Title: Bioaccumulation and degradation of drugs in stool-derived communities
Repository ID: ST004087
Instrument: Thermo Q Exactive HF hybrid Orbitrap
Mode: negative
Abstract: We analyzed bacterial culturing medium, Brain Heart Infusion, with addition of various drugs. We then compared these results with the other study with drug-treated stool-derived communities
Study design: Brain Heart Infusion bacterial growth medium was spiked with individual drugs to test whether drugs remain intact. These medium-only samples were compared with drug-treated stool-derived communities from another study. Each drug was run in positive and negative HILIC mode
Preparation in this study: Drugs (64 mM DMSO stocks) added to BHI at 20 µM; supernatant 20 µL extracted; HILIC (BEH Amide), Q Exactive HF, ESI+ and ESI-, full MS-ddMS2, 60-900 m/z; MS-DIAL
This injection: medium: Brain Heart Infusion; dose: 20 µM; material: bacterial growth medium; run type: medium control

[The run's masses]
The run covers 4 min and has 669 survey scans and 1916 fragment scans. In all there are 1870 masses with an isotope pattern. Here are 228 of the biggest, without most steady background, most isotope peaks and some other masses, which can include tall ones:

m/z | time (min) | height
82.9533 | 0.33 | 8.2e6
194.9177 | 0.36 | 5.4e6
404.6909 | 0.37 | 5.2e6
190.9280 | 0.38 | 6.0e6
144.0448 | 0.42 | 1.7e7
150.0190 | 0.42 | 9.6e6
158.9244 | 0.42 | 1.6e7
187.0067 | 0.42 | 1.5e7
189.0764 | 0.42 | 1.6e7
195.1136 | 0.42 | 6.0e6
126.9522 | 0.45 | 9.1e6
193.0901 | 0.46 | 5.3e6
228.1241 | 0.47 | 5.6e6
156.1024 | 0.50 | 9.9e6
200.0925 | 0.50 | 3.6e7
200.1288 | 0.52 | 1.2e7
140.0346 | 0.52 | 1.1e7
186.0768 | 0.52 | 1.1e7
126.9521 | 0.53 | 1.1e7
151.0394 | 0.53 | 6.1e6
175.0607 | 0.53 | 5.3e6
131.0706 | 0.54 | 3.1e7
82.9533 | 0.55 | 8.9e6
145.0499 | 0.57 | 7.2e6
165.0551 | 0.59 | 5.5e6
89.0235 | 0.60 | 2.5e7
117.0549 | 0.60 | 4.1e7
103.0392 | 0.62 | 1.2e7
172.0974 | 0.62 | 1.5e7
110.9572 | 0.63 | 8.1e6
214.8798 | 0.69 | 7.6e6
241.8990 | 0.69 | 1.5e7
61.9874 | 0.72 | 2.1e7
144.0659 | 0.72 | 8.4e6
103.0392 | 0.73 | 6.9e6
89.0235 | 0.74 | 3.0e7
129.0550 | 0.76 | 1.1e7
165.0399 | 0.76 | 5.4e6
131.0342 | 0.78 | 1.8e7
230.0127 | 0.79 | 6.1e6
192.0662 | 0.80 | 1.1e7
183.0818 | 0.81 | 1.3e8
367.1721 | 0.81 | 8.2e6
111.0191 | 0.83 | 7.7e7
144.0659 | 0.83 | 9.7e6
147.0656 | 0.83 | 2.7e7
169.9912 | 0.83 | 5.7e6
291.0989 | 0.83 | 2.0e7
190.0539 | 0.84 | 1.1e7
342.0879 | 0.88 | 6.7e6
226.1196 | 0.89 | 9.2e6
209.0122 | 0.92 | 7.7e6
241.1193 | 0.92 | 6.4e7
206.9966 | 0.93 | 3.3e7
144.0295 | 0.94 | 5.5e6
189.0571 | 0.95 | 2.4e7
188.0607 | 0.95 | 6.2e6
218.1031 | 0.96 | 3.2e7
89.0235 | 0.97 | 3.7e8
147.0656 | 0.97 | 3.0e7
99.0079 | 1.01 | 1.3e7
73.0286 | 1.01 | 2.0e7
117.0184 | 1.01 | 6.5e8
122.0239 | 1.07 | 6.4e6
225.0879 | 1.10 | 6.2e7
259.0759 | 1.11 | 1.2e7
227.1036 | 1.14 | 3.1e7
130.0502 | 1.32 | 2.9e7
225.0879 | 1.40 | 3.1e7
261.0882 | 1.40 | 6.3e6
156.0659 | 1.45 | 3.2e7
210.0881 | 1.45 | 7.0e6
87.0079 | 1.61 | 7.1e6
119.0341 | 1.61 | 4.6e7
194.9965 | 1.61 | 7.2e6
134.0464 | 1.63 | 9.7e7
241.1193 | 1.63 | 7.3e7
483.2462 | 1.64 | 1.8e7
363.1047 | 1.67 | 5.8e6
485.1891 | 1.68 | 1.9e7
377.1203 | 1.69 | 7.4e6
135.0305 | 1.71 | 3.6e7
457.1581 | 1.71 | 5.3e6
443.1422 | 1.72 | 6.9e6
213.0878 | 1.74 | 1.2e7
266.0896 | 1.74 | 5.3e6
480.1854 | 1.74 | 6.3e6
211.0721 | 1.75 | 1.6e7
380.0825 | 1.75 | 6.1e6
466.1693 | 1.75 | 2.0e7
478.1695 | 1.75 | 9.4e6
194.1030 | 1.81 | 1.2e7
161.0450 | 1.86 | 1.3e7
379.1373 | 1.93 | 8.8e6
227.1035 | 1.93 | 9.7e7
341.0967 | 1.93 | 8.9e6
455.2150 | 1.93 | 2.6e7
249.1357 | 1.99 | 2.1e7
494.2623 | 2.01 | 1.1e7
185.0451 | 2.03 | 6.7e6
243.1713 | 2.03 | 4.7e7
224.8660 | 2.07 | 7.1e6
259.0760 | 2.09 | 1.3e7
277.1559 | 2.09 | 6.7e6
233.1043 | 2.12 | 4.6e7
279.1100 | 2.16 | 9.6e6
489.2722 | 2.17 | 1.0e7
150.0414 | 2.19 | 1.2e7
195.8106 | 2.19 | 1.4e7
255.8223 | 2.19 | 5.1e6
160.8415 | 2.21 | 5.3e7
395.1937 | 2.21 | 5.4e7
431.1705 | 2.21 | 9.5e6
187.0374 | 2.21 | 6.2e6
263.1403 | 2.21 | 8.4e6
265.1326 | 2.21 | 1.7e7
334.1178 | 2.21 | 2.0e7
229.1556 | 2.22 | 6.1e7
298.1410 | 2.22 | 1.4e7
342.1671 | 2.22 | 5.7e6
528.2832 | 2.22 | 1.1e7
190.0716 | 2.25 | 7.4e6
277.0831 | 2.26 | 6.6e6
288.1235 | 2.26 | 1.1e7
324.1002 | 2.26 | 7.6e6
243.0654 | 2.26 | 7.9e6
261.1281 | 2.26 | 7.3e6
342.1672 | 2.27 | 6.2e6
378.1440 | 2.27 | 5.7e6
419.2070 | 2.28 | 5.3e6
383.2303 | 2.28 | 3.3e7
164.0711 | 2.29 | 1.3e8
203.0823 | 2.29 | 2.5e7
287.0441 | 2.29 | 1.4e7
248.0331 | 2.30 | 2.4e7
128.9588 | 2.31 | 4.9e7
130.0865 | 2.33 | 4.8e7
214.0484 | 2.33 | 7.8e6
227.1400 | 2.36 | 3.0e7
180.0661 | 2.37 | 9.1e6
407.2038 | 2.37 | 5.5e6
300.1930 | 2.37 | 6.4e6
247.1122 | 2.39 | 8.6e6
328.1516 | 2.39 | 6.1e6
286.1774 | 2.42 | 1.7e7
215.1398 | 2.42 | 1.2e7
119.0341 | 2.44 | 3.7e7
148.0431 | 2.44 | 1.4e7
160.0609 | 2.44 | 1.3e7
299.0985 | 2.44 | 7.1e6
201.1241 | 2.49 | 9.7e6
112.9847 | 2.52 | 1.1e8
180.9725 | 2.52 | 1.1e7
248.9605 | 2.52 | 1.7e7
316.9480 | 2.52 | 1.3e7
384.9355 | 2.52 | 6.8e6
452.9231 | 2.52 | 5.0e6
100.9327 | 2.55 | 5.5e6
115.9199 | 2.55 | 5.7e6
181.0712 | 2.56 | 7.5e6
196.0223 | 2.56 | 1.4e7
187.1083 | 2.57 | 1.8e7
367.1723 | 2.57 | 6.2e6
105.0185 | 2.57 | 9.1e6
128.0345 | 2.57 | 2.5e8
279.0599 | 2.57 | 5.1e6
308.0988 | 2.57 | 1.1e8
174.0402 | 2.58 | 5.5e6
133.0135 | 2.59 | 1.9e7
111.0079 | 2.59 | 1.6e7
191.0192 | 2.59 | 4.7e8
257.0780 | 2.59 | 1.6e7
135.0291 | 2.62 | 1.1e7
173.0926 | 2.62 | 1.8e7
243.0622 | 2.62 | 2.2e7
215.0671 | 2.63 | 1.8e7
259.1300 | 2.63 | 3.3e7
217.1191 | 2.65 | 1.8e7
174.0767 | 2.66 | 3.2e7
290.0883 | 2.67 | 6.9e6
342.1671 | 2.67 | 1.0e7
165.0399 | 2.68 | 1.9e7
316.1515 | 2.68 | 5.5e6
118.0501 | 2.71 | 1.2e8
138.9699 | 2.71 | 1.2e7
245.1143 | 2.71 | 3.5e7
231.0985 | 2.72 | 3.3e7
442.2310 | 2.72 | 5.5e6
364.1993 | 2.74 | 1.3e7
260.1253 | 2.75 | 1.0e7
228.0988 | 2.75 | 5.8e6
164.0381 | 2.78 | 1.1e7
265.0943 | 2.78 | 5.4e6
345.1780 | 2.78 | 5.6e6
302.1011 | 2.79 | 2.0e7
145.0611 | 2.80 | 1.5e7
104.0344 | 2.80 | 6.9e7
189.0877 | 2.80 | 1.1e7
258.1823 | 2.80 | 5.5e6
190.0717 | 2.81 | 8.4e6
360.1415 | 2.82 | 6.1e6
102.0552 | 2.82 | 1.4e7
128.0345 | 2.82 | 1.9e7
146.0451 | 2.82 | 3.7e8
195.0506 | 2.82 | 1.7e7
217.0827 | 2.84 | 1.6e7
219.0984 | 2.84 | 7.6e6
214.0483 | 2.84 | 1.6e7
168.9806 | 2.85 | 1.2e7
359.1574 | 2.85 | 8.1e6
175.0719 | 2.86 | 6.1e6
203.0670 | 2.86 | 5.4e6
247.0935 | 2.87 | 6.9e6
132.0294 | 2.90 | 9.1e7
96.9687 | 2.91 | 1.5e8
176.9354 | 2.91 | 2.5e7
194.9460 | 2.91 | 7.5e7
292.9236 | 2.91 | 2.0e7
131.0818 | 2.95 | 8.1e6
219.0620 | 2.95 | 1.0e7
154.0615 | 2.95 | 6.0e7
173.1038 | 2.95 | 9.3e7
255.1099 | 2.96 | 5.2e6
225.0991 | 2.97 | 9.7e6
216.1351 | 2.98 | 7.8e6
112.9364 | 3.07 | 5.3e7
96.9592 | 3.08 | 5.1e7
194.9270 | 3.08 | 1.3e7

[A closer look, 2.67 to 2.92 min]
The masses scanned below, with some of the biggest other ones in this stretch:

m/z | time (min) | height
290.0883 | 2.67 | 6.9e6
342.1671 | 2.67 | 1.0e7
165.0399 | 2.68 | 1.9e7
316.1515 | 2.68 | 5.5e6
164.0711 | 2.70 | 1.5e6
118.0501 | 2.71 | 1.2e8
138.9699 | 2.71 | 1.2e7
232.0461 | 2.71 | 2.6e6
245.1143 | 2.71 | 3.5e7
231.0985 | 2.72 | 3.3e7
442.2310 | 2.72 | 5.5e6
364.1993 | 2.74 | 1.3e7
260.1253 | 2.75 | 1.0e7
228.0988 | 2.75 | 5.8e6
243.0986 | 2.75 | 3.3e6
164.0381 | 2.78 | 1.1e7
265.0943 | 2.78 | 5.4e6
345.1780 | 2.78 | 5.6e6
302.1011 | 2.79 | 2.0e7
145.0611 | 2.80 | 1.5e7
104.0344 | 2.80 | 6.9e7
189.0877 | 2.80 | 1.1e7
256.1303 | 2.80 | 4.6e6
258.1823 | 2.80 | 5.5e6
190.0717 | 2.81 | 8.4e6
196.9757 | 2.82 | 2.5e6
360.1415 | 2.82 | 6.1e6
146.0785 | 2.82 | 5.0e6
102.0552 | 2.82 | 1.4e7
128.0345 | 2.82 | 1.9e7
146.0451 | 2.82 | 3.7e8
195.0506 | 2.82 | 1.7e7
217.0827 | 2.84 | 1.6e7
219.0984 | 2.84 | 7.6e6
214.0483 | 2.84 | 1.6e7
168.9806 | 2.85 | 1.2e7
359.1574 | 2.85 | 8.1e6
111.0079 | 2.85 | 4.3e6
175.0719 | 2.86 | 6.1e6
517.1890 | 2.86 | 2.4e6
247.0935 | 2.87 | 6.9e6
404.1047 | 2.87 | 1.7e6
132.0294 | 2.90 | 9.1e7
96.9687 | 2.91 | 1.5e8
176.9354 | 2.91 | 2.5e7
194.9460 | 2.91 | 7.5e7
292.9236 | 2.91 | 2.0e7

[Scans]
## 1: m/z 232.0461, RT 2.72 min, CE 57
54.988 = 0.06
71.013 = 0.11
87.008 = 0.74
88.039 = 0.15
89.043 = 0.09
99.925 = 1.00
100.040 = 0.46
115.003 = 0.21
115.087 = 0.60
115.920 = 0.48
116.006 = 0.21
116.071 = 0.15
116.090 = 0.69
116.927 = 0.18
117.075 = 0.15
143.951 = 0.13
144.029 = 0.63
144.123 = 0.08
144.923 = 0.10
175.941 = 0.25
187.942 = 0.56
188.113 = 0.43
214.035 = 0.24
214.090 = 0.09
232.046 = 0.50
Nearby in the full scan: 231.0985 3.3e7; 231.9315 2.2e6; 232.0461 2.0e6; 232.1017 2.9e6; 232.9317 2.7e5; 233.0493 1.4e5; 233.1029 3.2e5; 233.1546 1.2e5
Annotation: Ion formula C8H10NO7-; adduct and structure open. Some main peaks are unassigned, so the spectrum may be mixed. The spectrum may be mixed.

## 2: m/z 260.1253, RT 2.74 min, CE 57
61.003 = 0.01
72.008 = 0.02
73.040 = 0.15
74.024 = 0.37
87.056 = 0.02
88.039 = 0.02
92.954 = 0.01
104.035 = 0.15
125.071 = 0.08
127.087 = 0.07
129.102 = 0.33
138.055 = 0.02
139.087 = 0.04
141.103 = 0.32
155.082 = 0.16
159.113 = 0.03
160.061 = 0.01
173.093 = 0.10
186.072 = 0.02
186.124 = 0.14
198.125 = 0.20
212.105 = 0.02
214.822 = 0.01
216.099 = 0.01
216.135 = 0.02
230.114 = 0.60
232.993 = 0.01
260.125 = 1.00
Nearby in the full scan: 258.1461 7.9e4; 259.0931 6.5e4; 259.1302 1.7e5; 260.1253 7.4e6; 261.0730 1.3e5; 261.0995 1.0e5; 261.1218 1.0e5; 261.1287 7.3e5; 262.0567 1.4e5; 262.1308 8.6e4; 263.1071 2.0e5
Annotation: Precursor loses CH2O to 230.114, C2H2O3 to 186.124. Ranked ion formulas (unconfirmed): C10H18N3O5-, score 0.78. The first would be C10H19N3O5 as [M-H]-. Under C10H18N3O5-: peaks explained: 230.114 C9H16N3O4-, 198.125 C9H16N3O2-, 186.124 C8H16N3O2-, 173.093 C7H13N2O3-, 159.113 C7H15N2O2-, 155.082 C7H11N2O2-, 141.103 C7H13N2O-, 139.087 C7H11N2O-, 129.102 C6H13N2O-, 127.087 C6H11N2O-, 125.071 C6H9N2O-, 104.035 C3H6NO3-, 74.024 C2H4NO2-, 73.040 C2H5N2O-. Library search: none.

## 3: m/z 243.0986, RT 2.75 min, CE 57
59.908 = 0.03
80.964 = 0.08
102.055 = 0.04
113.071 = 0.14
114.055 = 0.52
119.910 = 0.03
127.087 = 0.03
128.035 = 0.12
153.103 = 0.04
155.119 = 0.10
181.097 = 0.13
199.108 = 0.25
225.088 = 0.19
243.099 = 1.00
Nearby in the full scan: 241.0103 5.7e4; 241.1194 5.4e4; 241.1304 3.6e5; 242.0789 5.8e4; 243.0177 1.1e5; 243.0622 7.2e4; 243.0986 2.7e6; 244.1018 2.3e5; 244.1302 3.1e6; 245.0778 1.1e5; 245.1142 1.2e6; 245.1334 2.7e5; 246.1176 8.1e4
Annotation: Tentatively Prolylglutamic acid, O=C(O)CCC(NC(=O)C1CCCN1)C(=O)O or a related isomer (C10H16N2O5, [M-H]-). (p = 0.60). Class: Carboxylic acids and derivatives.
Peaks:
243.099 C10H15N2O5- precursor
225.088 C10H13N2O4- (H2O lost)
199.108 C9H15N2O3- (CO2 lost)
181.097 C9H13N2O2- (CH2O3 lost)
155.119 C8H15N2O- (C2O4 lost)
153.103 C8H13N2O- (C2H2O4 lost)
128.035 C5H6NO3-
127.087 C6H11N2O-
114.055 C5H8NO2-
113.071 C5H9N2O-
102.055 C4H8NO2-

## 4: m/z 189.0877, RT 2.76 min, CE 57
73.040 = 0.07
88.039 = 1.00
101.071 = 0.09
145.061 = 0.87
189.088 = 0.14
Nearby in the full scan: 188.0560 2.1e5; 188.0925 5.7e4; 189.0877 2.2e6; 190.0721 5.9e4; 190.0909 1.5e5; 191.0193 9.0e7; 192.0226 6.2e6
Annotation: Tentatively H-thr-ala-oh, CC(NC(=O)C(N)C(C)O)C(=O)O or a related isomer (C7H14N2O4, [M-H]-). (p = 0.57). Class: Carboxylic acids and derivatives.
Peaks:
189.088 C7H13N2O4- precursor
145.061 C5H9N2O3- (C2H4O lost)
101.071 C4H9N2O- (C3H4O3 lost)
88.039 C3H6NO2-
73.040 C2H5N2O-

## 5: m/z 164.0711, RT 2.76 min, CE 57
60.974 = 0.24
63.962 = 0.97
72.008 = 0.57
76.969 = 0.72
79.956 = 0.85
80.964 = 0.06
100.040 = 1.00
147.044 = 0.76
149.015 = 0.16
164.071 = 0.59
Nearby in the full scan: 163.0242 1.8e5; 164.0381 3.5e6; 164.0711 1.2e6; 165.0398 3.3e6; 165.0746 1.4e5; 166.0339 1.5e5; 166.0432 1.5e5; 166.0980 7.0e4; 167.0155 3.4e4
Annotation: Phenylalanine, NC(Cc1ccccc1)C(=O)O; C9H11NO2, [M-H]-. No standard was run. The spectrum may be mixed.

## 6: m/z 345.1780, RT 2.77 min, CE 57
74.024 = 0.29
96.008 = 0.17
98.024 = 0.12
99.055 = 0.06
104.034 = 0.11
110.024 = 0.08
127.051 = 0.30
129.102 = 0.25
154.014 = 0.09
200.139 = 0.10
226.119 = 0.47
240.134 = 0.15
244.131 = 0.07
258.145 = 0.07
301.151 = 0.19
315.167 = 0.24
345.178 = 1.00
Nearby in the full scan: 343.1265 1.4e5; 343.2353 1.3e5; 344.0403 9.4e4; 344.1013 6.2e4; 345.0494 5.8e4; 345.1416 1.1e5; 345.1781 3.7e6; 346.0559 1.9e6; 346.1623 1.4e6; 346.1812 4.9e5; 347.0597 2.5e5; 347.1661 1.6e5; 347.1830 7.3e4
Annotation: Probably not a sample metabolite as such: magnesium adduct ion, MgC18H27NO4-. (p = 0.54)

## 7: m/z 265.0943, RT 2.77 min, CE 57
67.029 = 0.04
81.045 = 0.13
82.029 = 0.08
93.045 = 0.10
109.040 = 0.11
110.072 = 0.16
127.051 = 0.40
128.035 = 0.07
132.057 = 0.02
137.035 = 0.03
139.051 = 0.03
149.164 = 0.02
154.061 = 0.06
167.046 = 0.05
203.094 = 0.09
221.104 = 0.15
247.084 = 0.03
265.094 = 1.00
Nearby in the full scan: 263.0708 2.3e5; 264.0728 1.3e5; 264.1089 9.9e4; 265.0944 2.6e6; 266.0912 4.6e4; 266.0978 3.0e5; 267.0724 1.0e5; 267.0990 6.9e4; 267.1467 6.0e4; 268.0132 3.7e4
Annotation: Likely O=C1CCC(C(=O)NC(Cc2cnc[nH]2)C(=O)O)N1 or a close isomer (C11H14N4O4, [M-H]-). (p = 0.71). Class: Carboxylic acids and derivatives.
Peaks:
265.094 C11H13N4O4- precursor
247.084 C11H11N4O3- (H2O lost)
221.104 C10H13N4O2- (CO2 lost)
203.094 C10H11N4O- (CH2O3 lost)
167.046 C7H7N2O3- (C4H6N2O lost)
154.061 C6H8N3O2-
139.051 C6H7N2O2-
137.035 C6H5N2O2-
132.057 C7H6N3-
128.035 C5H6NO3-
127.051 C5H7N2O2-
110.072 C5H8N3-
109.040 C5H5N2O-
93.045 C5H5N2-
82.029 C4H4NO-
81.045 C4H5N2-
67.029 C3H3N2-

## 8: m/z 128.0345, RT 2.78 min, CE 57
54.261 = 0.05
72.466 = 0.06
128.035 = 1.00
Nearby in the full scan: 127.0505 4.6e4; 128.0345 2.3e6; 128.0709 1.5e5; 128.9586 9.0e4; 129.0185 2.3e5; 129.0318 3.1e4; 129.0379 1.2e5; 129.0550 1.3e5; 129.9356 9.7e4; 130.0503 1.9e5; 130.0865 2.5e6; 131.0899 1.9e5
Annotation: Ion formula C5H6NO3-; adduct and structure open. This ion alone may not settle the call.

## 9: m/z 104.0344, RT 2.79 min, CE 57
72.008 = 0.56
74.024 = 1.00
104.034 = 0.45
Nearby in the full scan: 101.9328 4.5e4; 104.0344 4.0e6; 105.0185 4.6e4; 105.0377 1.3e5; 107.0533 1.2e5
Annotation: Likely SERINE, NC(CO)C(=O)O (C3H7NO3, [M-H]-). (p = 0.86). Class: Carboxylic acids and derivatives. A better scan would help confirm this.
Possible structures for C3H7NO3 [M-H]- (probability):
86% SERINE, NC(CO)C(=O)O
14% other
Peaks:
104.034 C3H6NO3- precursor
74.024 C2H4NO2- glycinate
72.008 C2H2NO2- (CH4O lost)

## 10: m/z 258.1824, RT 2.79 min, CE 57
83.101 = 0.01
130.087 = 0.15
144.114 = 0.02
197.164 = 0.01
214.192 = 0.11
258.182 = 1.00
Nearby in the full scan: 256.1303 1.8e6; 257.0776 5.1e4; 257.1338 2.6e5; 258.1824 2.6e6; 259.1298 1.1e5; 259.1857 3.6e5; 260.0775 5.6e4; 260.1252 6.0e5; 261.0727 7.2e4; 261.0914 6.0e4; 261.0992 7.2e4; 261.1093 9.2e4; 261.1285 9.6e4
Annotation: Likely H-Lys-Leu-OH, CC(C)CC(NC(=O)C(N)CCCCN)C(=O)O or a close isomer (C12H25N3O3, [M-H]-). (p = 0.72). Class: Carboxylic acids and derivatives.
Possible structures for C12H25N3O3 [M-H]- (probability):
38% H-Lys-Leu-OH, CC(C)CC(NC(=O)C(N)CCCCN)C(=O)O
14% Lysyl-Isoleucine, CCC(C)C(NC(=O)C(N)CCCCN)C(=O)O
48% other
Peaks:
258.182 C12H24N3O3- precursor
214.192 C11H24N3O- (CO2 lost)
197.164 C11H21N2O- (CH3NO2 lost)
144.114 C6H14N3O-
130.087 C6H12NO2-

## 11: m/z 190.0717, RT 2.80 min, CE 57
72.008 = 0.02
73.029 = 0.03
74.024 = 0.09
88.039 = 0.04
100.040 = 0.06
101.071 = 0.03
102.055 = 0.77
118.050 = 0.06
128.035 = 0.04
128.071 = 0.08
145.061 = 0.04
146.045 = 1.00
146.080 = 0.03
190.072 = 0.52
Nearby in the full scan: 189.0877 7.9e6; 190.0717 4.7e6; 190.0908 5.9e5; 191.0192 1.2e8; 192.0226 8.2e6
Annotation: Tentatively N-lactoylthreonine, CC(O)C(=O)NC(C(=O)O)C(C)O (C7H13NO5, [M-H]-). (p = 0.64). Class: Carboxylic acids and derivatives.
Possible structures for C7H13NO5 [M-H]- (probability):
64% N-lactoylthreonine, CC(O)C(=O)NC(C(=O)O)C(C)O
36% other
Peaks:
190.072 C7H12NO5- precursor
146.045 C5H8NO4- (C2H4O lost)
128.071 C6H10NO2- (CH2O3 lost)
128.035 C5H6NO3- (C2H6O2 lost)
118.050 C4H8NO3- (C3H4O2 lost)
102.055 C4H8NO2- (C3H4O3 lost)
100.040 C4H6NO2- (C3H6O3 lost)
88.039 C3H6NO2-
74.024 C2H4NO2-

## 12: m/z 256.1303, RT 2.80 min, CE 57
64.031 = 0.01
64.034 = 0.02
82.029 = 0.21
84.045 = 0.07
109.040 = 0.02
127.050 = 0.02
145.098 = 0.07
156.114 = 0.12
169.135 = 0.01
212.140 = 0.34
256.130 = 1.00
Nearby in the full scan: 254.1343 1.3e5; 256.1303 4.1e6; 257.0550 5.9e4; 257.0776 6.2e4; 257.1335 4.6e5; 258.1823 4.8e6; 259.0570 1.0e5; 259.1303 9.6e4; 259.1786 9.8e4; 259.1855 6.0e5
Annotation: Likely PyroGlu-Lys, NCCCCC(NC(=O)C1CCC(=O)N1)C(=O)O or a close isomer (C11H19N3O4, [M-H]-). (p = 0.70). Class: Carboxylic acids and derivatives.
Peaks:
256.130 C11H18N3O4- precursor
212.140 C10H18N3O2- (CO2 lost)
156.114 C7H14N3O-
145.098 C6H13N2O2-
127.050 C5H7N2O2-
109.040 C5H5N2O-
84.045 C4H6NO-
82.029 C4H4NO-

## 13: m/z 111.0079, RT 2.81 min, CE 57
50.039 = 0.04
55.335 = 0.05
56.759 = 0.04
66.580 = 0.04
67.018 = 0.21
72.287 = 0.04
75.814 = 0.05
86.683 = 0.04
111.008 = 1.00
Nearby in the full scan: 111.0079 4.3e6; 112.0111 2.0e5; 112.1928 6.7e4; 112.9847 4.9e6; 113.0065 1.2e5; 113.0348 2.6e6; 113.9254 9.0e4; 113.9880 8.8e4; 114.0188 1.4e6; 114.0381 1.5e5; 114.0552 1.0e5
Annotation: Ion formula C5H3O3-; adduct and structure open. A better scan would help confirm this.

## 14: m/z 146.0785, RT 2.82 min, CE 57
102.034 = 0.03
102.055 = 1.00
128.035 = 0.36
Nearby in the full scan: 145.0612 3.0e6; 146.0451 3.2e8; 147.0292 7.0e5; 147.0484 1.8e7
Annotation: No confident formula. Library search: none. The spectrum may be mixed.

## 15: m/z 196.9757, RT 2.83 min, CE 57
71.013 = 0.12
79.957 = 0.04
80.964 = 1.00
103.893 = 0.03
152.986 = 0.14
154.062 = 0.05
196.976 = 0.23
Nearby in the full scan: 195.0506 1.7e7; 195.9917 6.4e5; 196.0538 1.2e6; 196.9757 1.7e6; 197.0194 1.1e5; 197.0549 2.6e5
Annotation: Likely inorganic or metal-containing ion. (p = 0.80)

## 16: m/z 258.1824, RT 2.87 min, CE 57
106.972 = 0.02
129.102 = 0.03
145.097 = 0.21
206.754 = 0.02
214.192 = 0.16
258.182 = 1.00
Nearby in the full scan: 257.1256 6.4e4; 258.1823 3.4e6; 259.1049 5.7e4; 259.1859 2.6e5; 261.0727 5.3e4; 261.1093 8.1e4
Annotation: Ion C12H24N3O3-, likely [M-H]- of C12H25N3O3; structure open. (p = 0.99). Class: Carboxylic acids and derivatives.
Possible structures for C12H25N3O3 [M-H]- (probability):
19% isoleucyl-lysine, CCC(C)C(N)C(=O)NC(CCCCN)C(=O)O
12% leucyllysine, CC(C)CC(N)C(=O)NC(CCCCN)C(=O)O
4% 2-amino-6-(6-aminohexanoylamino)hexanoic acid, NCCCCCC(=O)NCCCCC(N)C(=O)O
65% other
Peaks:
258.182 C12H24N3O3- precursor
214.192 C11H24N3O- (CO2 lost)
145.097 C6H13N2O2-
129.102 C6H13N2O-

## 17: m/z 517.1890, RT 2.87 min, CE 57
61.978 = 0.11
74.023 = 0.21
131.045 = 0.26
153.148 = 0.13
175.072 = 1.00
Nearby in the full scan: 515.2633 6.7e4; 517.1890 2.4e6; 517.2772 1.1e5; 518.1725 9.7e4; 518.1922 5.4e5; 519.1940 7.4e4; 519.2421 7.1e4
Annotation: Ranked ion formulas (unconfirmed): C18H33N2O15-, score 0.21. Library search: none.

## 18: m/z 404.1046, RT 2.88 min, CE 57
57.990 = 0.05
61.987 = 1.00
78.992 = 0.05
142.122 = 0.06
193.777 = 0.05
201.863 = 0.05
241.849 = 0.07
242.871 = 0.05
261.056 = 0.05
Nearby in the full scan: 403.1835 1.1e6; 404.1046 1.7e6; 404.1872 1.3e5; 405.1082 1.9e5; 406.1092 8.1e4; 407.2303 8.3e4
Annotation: No confident formula. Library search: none.

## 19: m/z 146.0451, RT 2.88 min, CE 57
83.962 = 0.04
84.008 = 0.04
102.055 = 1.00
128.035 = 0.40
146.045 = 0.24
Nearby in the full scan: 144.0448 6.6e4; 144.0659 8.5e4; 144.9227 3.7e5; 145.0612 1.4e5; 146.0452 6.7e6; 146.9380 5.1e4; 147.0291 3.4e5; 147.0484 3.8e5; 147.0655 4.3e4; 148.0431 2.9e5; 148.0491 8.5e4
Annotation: Ion formula C5H8NO4-; adduct and structure open. (p = 1.00). Class: Carboxylic acids and derivatives. Possibly formed in the source.
Peaks:
146.045 C5H8NO4- precursor
128.035 C5H6NO3- (H2O lost)
102.055 C4H8NO2- (CO2 lost)

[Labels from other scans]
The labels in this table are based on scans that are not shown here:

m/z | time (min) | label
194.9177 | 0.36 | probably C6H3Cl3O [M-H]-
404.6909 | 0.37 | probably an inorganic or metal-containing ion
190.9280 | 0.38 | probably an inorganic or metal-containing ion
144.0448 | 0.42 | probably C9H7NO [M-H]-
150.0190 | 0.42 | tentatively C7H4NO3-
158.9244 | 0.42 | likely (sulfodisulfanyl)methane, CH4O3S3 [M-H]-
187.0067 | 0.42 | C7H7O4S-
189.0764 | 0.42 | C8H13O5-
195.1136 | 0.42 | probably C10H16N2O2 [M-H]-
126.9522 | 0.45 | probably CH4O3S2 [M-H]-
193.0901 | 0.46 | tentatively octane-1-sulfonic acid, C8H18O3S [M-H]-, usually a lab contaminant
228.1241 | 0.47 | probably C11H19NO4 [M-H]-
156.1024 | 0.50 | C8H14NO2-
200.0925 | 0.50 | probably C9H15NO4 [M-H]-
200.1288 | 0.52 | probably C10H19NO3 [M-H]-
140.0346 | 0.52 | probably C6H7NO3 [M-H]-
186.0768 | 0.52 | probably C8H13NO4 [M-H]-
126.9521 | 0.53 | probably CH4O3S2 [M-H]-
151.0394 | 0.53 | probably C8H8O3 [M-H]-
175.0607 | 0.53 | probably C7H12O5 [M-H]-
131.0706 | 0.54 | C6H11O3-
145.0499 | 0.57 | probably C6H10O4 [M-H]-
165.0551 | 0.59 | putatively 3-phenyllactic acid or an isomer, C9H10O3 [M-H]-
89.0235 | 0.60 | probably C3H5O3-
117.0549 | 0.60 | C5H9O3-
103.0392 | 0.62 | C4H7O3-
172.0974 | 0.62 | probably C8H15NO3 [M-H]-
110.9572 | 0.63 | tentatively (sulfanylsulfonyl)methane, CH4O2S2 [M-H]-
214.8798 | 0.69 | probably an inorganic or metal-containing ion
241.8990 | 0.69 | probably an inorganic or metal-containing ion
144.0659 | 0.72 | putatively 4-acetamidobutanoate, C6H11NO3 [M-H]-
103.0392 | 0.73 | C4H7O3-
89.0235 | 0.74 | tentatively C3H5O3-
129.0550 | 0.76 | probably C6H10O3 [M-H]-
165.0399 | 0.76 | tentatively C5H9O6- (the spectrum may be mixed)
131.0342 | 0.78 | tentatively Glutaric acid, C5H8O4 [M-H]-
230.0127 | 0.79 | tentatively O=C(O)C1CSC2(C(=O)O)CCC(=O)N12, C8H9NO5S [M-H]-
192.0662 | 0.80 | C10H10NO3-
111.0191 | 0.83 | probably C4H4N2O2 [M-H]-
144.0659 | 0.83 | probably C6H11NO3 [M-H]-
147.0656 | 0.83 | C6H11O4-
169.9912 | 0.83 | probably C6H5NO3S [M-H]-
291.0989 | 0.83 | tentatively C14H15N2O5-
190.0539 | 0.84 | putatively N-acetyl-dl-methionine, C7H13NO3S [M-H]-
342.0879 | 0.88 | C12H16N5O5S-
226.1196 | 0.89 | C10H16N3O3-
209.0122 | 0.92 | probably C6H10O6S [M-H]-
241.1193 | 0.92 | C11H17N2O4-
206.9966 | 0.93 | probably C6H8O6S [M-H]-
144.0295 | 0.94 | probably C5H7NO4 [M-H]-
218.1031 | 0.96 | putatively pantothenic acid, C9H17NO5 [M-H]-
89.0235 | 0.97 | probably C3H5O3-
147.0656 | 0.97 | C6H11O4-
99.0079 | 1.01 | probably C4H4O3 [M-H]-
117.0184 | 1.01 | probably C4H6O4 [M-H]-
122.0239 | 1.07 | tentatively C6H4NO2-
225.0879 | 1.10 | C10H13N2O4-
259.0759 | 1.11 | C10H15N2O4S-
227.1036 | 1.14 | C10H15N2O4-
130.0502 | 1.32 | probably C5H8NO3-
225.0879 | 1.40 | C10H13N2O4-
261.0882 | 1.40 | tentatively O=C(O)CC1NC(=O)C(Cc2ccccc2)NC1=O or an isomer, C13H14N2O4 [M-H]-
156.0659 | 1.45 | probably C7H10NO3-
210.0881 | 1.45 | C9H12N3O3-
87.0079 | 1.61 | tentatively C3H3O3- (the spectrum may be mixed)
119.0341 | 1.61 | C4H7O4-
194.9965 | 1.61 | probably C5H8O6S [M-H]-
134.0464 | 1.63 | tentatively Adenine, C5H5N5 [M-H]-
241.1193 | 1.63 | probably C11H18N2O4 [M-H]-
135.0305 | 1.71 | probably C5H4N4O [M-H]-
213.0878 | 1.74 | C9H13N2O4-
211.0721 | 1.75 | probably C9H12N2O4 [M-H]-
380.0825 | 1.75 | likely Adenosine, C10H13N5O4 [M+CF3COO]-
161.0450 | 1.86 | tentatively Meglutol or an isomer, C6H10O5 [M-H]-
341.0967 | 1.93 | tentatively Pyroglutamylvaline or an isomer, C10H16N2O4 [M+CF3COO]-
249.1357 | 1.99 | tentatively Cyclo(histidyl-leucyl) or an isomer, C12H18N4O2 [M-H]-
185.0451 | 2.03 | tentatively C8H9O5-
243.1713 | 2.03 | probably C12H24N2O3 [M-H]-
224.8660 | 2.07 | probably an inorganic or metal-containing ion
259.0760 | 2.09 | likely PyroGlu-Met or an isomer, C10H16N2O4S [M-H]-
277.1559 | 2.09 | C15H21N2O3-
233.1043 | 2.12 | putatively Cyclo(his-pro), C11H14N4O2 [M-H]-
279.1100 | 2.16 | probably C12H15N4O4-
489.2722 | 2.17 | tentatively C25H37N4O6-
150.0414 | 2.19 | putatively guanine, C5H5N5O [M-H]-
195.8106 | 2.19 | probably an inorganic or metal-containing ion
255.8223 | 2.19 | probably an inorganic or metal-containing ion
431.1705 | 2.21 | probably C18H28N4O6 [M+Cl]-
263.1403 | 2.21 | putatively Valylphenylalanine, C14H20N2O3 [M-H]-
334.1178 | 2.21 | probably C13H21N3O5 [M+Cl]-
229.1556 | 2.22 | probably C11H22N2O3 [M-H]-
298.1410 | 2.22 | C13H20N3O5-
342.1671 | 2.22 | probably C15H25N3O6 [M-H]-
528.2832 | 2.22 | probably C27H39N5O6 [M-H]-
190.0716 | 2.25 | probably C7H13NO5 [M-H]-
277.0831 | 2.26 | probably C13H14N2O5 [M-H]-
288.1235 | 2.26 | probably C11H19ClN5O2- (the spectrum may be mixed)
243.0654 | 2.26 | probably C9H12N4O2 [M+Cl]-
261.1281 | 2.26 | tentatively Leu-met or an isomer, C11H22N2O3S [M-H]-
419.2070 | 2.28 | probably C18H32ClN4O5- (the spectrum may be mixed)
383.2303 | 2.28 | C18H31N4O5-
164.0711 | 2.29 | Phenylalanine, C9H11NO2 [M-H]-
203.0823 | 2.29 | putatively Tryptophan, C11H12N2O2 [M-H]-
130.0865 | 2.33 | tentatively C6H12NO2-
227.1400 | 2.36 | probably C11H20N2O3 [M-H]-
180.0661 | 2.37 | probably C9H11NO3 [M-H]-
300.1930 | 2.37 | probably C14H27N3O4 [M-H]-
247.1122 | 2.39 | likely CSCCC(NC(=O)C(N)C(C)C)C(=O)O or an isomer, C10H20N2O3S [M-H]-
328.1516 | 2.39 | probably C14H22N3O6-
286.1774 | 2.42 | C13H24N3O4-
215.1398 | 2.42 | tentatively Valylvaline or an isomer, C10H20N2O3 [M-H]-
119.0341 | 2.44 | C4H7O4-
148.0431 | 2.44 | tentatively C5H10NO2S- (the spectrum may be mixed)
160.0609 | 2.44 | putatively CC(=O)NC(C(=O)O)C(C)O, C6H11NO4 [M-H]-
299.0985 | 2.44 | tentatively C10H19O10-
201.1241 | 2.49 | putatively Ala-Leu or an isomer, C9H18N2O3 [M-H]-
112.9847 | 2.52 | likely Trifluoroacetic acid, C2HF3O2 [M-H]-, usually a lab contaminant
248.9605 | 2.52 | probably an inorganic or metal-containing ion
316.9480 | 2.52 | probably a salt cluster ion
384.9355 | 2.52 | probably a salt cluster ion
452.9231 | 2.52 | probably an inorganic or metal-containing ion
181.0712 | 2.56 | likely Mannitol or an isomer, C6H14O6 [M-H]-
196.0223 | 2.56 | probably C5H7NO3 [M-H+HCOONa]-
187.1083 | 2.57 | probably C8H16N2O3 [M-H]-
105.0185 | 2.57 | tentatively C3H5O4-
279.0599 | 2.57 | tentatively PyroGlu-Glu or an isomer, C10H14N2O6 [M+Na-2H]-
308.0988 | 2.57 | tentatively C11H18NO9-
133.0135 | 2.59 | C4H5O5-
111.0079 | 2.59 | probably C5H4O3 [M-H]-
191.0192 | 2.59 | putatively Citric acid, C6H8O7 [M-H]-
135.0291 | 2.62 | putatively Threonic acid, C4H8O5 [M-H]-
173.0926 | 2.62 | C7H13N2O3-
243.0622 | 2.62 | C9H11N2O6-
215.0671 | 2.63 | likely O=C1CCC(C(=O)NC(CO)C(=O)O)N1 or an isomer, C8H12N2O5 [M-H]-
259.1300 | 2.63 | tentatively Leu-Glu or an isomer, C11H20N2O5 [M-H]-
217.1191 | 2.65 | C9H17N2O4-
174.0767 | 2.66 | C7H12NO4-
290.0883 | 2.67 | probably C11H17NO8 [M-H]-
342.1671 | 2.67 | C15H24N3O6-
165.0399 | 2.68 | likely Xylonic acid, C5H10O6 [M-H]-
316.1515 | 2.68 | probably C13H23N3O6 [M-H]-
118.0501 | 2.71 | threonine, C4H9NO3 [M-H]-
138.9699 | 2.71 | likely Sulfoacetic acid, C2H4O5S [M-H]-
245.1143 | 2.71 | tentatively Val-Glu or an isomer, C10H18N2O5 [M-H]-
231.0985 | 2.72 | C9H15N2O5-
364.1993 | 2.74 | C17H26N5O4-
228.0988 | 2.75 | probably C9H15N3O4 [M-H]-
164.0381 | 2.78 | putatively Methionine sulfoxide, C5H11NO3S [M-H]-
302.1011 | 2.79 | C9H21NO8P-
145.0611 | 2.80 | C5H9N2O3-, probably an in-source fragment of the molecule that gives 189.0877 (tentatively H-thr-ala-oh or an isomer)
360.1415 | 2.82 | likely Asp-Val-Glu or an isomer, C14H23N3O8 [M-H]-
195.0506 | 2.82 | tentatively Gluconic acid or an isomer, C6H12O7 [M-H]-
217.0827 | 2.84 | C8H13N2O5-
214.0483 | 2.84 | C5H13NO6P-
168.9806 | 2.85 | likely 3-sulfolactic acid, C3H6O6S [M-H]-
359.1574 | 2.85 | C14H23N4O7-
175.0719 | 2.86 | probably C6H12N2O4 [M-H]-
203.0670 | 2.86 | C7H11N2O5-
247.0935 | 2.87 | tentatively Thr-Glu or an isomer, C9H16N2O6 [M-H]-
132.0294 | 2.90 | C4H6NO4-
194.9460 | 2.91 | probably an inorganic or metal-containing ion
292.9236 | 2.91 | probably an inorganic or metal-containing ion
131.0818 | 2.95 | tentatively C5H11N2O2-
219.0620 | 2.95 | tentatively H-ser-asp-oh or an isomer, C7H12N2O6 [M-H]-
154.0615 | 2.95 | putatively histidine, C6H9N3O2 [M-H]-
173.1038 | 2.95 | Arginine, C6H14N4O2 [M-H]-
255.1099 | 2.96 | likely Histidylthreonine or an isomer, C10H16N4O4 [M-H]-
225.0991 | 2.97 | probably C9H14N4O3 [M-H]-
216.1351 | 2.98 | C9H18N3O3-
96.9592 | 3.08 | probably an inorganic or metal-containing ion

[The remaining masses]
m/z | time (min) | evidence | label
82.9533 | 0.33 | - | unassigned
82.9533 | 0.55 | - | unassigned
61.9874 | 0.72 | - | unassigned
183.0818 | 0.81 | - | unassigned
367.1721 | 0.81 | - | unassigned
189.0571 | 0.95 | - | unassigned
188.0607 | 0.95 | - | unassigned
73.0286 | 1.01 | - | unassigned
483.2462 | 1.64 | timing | probably [2M-H]- of the molecule that gives 241.1193 (C11H18N2O4)
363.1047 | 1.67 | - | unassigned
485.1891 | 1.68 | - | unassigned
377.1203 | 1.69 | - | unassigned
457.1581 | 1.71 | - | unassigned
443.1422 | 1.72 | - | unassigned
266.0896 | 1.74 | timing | probably [M-H]- of the molecule that gives 380.0825 (likely Adenosine)
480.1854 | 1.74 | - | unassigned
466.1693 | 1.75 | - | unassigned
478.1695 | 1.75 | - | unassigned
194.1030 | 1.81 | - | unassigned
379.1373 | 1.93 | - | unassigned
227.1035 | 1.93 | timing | probably [M-H]- of the molecule that gives 341.0967 (tentatively Pyroglutamylvaline or an isomer)
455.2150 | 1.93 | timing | probably [2M-H]- of the molecule that gives 341.0967 (tentatively Pyroglutamylvaline or an isomer)
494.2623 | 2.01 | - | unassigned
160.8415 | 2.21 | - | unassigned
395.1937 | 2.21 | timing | probably [M-H]- of the molecule that gives 431.1705 (C18H28N4O6)
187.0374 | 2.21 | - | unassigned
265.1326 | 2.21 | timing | probably [M+Cl]- of the molecule that gives 229.1556 (C11H22N2O3)
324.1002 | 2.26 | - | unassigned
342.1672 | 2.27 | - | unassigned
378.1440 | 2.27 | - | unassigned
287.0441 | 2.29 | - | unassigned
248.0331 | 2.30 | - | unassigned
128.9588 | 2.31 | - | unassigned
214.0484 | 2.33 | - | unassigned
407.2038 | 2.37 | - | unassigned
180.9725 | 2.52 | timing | probably [M-H+HCOONa]- of the molecule that gives 112.9847 (likely Trifluoroacetic acid), usually a lab contaminant
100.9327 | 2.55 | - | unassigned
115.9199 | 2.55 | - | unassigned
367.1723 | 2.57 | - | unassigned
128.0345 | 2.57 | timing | probably [M-H]- of the molecule that gives 196.0223 (C5H7NO3)
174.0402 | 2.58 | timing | probably [M+HCOO]- of the molecule that gives 196.0223 (C5H7NO3)
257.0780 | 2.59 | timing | probably [M-H]- of the molecule that gives 279.0599 (tentatively PyroGlu-Glu or an isomer)
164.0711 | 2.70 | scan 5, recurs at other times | likely Phenylalanine, C9H11NO2 [M-H]- (the spectrum may be mixed) (perhaps background, or a peak's tail)
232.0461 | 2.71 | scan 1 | probably C8H10NO7- (the spectrum may be mixed)
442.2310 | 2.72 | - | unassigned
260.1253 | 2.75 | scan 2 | unassigned
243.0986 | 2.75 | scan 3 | tentatively Prolylglutamic acid or an isomer, C10H16N2O5 [M-H]-
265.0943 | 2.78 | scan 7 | likely O=C1CCC(C(=O)NC(Cc2cnc[nH]2)C(=O)O)N1 or an isomer, C11H14N4O4 [M-H]-
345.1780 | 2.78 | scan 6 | probably a magnesium adduct ion
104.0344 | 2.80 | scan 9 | likely SERINE, C3H7NO3 [M-H]-
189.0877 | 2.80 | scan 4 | tentatively H-thr-ala-oh or an isomer, C7H14N2O4 [M-H]-
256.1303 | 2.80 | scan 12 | likely PyroGlu-Lys or an isomer, C11H19N3O4 [M-H]-
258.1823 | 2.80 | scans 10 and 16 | likely H-Lys-Leu-OH or an isomer, C12H25N3O3 [M-H]-
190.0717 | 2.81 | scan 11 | tentatively N-lactoylthreonine, C7H13NO5 [M-H]-
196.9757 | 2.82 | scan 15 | probably an inorganic or metal-containing ion
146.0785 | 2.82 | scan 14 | unassigned
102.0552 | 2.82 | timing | probably an in-source fragment of the molecule that gives 190.0717 (tentatively N-lactoylthreonine)
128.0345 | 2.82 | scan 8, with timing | C5H6NO3-, probably an in-source fragment of the molecule that gives 146.0451 (C5H8NO4-)
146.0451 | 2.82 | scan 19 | C5H8NO4-
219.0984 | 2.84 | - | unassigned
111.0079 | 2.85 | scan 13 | probably C5H3O3-
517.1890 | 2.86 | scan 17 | unassigned
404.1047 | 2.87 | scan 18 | unassigned
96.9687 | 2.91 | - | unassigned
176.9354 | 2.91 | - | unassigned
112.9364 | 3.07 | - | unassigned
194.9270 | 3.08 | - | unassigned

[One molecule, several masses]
- At 1.63 min, 2 masses probably come from one molecule, C11H18N2O4: 241.1193 [M-H]- and 483.2462 [2M-H]-.
- At 1.75 min, 2 masses probably come from one molecule, likely Adenosine (C10H13N5O4): 380.0825 [M+CF3COO]- and 266.0896 [M-H]-.
- At 1.93 min, 3 masses probably come from one molecule, tentatively Pyroglutamylvaline or an isomer (C10H16N2O4): 341.0967 [M+CF3COO]-, 227.1035 [M-H]- and 455.2150 [2M-H]-.
- At 2.21 min, 2 masses probably come from one molecule, C18H28N4O6: 431.1705 [M+Cl]- and 395.1937 [M-H]-.
- At 2.22 min, 2 masses probably come from one molecule, C11H22N2O3: 229.1556 [M-H]- and 265.1326 [M+Cl]-.
- At 2.52 min, 2 masses probably come from one molecule, likely Trifluoroacetic acid (C2HF3O2), usually a lab contaminant: 112.9847 [M-H]- and 180.9725 [M-H+HCOONa]-.
- At 2.56 min, 3 masses probably come from one molecule, C5H7NO3: 196.0223 [M-H+HCOONa]-, 128.0345 [M-H]- and 174.0402 [M+HCOO]-.
- At 2.57 min, 2 masses probably come from one molecule, tentatively PyroGlu-Glu or an isomer (C10H14N2O6): 279.0599 [M+Na-2H]- and 257.0780 [M-H]-.
- At 2.80 min, 2 masses probably come from one molecule, tentatively H-thr-ala-oh or an isomer (C7H14N2O4): 189.0877 [M-H]- and 145.0611 fragment.
- At 2.81 min, 2 masses probably come from one molecule, tentatively N-lactoylthreonine (C7H13NO5): 190.0717 [M-H]- and 102.0552 fragment.